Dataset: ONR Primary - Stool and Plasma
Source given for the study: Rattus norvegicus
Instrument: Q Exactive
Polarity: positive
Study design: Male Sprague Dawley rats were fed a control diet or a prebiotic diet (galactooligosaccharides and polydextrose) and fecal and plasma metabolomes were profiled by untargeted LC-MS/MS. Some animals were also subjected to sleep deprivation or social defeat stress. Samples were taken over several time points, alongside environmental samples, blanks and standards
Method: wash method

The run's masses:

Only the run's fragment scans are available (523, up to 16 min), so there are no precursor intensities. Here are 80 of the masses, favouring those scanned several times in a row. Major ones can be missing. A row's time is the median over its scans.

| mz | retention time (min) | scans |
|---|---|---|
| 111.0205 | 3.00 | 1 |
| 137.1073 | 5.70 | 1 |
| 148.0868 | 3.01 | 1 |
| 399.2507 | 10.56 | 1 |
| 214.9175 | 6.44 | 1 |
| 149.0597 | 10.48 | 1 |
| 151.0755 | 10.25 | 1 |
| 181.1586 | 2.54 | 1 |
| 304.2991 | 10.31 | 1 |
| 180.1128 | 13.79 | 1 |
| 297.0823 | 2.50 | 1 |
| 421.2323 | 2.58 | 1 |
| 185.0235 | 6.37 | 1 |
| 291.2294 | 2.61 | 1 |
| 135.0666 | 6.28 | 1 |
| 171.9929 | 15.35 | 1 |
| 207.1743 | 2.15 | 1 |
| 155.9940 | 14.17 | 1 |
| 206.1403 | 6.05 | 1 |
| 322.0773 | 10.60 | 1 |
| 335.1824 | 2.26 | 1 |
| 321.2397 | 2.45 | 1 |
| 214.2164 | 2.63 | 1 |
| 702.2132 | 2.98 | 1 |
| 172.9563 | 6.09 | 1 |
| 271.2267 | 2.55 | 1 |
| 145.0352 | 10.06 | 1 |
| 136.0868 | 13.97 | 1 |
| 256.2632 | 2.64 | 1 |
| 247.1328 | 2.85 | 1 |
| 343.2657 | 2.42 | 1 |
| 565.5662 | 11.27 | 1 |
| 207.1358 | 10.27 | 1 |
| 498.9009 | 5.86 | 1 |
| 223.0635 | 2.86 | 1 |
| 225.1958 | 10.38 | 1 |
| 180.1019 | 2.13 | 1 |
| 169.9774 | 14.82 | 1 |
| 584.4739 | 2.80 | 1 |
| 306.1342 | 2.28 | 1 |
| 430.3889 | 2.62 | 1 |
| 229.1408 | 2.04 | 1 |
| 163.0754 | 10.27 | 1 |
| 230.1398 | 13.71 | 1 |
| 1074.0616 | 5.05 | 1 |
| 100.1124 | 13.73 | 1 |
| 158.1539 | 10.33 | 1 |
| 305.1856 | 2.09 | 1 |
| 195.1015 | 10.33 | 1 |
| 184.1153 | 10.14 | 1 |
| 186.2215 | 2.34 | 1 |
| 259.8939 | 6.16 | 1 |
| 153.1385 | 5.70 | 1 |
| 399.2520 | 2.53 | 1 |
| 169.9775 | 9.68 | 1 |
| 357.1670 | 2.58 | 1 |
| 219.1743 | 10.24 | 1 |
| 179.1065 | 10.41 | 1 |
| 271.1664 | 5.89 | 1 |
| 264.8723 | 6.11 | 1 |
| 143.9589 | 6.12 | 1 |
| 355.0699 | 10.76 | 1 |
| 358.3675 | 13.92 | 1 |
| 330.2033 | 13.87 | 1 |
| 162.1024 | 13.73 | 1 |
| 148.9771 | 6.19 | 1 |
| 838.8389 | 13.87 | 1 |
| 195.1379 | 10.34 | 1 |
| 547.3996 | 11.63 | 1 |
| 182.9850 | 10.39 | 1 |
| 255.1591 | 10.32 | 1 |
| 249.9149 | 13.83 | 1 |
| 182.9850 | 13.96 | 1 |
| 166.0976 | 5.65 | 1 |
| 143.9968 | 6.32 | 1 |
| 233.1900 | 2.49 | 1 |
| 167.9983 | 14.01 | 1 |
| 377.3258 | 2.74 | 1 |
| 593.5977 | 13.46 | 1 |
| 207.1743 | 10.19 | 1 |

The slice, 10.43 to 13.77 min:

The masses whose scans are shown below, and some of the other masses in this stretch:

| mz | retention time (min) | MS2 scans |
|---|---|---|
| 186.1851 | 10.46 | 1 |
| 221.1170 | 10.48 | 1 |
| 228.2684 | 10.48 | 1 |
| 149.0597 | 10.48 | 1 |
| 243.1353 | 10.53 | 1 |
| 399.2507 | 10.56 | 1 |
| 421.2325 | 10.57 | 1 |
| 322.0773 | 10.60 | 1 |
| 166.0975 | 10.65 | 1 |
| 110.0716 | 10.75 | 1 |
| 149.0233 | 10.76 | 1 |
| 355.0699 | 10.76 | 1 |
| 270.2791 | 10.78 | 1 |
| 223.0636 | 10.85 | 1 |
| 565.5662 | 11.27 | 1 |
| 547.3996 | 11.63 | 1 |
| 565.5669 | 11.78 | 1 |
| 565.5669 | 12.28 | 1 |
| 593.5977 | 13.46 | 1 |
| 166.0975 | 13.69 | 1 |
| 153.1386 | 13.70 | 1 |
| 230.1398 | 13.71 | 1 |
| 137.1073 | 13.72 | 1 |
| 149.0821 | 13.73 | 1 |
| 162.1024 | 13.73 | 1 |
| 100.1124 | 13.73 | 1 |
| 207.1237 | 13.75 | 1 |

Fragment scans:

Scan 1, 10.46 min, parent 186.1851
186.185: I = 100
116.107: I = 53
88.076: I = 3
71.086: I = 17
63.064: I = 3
C11H24NO+; most likely C11H23NO as [M+H]+. No structure assigned.
Ranked candidates for C11H23NO [M+H]+: N-[(2S)-2-methylbutyl]hexanamide, CCCCCC(=O)NCC(C)CC, p=0.28; N-pentylhexanamide, CCCCCNC(=O)CCCCC, p=0.04; CCC(C)CNC(=O)C(C)C(C)C (in silico), p=0.03; none of these, p=0.65

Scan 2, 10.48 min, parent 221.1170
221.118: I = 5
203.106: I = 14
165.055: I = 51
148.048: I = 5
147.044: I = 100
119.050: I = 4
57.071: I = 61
Ion formula C13H17O3+; adduct and structure open. Likely class: Cinnamic acids and derivatives.

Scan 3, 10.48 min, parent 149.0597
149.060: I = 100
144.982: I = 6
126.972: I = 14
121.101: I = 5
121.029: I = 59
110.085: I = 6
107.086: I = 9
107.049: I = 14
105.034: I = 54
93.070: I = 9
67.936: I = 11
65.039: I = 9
Assigned product ions: 121.029 C7H5O2+, 107.049 C7H7O+, 105.034 C7H5O+, 93.070 C7H9+, 65.039 C5H5+. Ion formula C9H9O2+; adduct and structure open.

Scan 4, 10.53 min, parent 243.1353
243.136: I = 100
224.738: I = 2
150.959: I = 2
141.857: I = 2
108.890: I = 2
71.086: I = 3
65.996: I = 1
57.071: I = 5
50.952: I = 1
Ion formula probably C14H20NaO2+.

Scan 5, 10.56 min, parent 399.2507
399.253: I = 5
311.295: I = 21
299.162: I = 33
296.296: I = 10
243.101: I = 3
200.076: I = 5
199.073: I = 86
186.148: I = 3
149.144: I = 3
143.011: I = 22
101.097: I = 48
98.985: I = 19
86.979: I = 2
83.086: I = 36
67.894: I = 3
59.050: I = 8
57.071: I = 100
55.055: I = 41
[M+H]+ of C18H39O7P: Tri(butoxyethyl)phosphate, CCCCOCCOP(=O)(OCCOCCCC)OCCOCCCC, or an isomer much like it. Likely class: Organic phosphoric acids and derivatives.
Ranked candidates for C18H39O7P [M+H]+: Tri(butoxyethyl)phosphate, CCCCOCCOP(=O)(OCCOCCCC)OCCOCCCC, p=0.48; none of these, p=0.52

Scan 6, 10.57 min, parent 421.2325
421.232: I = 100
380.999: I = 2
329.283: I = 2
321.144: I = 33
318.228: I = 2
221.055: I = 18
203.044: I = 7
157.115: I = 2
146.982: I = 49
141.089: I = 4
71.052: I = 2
Comes out with scan 5, and together they fit one molecule, C18H39O7P, as [M+H]+ there and [M+Na]+ here. The ion is then C18H39NaO7P+.

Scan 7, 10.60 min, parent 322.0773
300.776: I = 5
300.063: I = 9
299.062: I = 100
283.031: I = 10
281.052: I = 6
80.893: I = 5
Reads as siloxane background ion.

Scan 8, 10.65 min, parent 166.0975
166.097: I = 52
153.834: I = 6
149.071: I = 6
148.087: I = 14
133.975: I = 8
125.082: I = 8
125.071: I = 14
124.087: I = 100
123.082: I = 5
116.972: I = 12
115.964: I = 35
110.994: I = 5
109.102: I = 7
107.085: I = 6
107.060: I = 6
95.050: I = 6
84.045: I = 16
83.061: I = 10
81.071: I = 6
Fragments: 125.071 C6H9N2O+, 124.087 C6H10N3+, 84.045 C4H6NO+. Ion formula C8H12N3O+; adduct and structure open.

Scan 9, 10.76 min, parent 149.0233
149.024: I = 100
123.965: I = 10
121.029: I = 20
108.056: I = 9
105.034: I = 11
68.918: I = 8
Ion formula C8H5O3+; adduct and structure open.

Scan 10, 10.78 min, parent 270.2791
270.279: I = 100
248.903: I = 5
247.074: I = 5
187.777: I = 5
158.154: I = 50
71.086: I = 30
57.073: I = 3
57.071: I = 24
Assigned ions: 158.154 C9H20NO+, 71.086 C5H11+, 57.071 C4H9+. C17H36NO+; most likely C17H35NO as [M+H]+. No structure assigned.
Ranked candidates for C17H35NO [M+H]+: N,N-bis(2-ethylhexyl)formamide, CCCCC(CC)CN(C=O)CC(CC)CCCC, p=0.16; N,N-dioctylformamide, CCCCCCCCN(C=O)CCCCCCCC, p=0.06; N-octylnonanamide, CCCCCCCCNC(=O)CCCCCCCC, p=0.04; none of these, p=0.74

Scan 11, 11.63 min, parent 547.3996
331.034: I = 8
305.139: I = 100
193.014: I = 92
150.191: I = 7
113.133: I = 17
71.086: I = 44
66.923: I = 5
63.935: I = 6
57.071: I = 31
C33H55O6+; most likely C33H54O6 as [M+H]+. No structure assigned. Likely class: Benzene and substituted derivatives.

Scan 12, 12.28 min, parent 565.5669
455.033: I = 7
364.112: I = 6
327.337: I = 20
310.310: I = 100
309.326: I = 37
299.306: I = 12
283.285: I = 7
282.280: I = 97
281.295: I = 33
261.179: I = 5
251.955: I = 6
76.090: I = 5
Ion formula probably C36H73N2O2+. The call may need more than this one scan.

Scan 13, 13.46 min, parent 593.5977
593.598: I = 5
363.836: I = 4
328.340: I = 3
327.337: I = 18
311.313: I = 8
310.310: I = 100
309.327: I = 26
Ion formula probably C38H77N2O2+. The call may need more than this one scan.

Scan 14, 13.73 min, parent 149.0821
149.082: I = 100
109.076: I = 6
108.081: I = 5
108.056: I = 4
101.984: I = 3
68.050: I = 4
Ion formula C7H9N4+; adduct and structure open.

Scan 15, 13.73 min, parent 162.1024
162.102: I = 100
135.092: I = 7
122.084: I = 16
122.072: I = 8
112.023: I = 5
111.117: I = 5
C9H12N3+; most likely C9H11N3 as [M+H]+. No structure assigned.
Ranked candidates for C9H11N3 [M+H]+: 2-[(4,6-dimethyl-2-pyridinyl)amino]acetonitrile, Cc1cc(C)nc(NCC#N)c1, p=0.20; none of these, p=0.80

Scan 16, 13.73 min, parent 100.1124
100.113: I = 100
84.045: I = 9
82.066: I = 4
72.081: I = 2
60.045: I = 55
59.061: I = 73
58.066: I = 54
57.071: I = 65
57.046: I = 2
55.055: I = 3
Losses from the precursor: C3H6 to 58.066. C6H14N+; most likely C6H13N as [M+H]+. No structure assigned.

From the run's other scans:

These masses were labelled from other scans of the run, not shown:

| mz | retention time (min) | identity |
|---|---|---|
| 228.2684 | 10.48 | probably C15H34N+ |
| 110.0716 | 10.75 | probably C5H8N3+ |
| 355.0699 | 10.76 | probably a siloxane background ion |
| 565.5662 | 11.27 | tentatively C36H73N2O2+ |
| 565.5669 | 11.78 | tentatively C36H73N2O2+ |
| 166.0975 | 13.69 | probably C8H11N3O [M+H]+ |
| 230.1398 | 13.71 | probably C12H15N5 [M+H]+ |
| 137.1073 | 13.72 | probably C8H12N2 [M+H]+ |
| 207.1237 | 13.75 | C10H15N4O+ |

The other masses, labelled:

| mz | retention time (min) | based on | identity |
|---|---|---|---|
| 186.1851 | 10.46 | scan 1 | probably C11H23NO [M+H]+ |
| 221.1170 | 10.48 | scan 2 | C13H17O3+ |
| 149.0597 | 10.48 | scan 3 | C9H9O2+ |
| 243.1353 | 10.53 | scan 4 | tentatively C14H20NaO2+ |
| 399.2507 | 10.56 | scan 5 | Tri(butoxyethyl)phosphate or an isomer, C18H39O7P [M+H]+, usually a lab contaminant |
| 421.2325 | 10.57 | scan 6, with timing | probably [M+Na]+ of the molecule that gives 399.2507 (Tri(butoxyethyl)phosphate or an isomer), usually a lab contaminant |
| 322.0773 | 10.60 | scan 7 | probably a siloxane background ion |
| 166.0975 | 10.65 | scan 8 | C8H12N3O+ |
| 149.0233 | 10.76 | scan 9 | C8H5O3+ |
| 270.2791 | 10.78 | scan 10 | probably C17H35NO [M+H]+ |
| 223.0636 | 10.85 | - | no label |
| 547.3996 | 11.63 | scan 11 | probably C33H54O6 [M+H]+ |
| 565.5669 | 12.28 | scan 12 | tentatively C36H73N2O2+ |
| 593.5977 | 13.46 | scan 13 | tentatively C38H77N2O2+ |
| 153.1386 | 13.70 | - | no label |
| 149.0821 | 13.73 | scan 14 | C7H9N4+ |
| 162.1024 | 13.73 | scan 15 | probably C9H11N3 [M+H]+ |
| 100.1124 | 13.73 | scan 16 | probably C6H13N [M+H]+ |

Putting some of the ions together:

- At 10.56 min, 2 masses probably come from one molecule, Tri(butoxyethyl)phosphate or an isomer (C18H39O7P), usually a lab contaminant: 399.2507 [M+H]+ and 421.2325 [M+Na]+.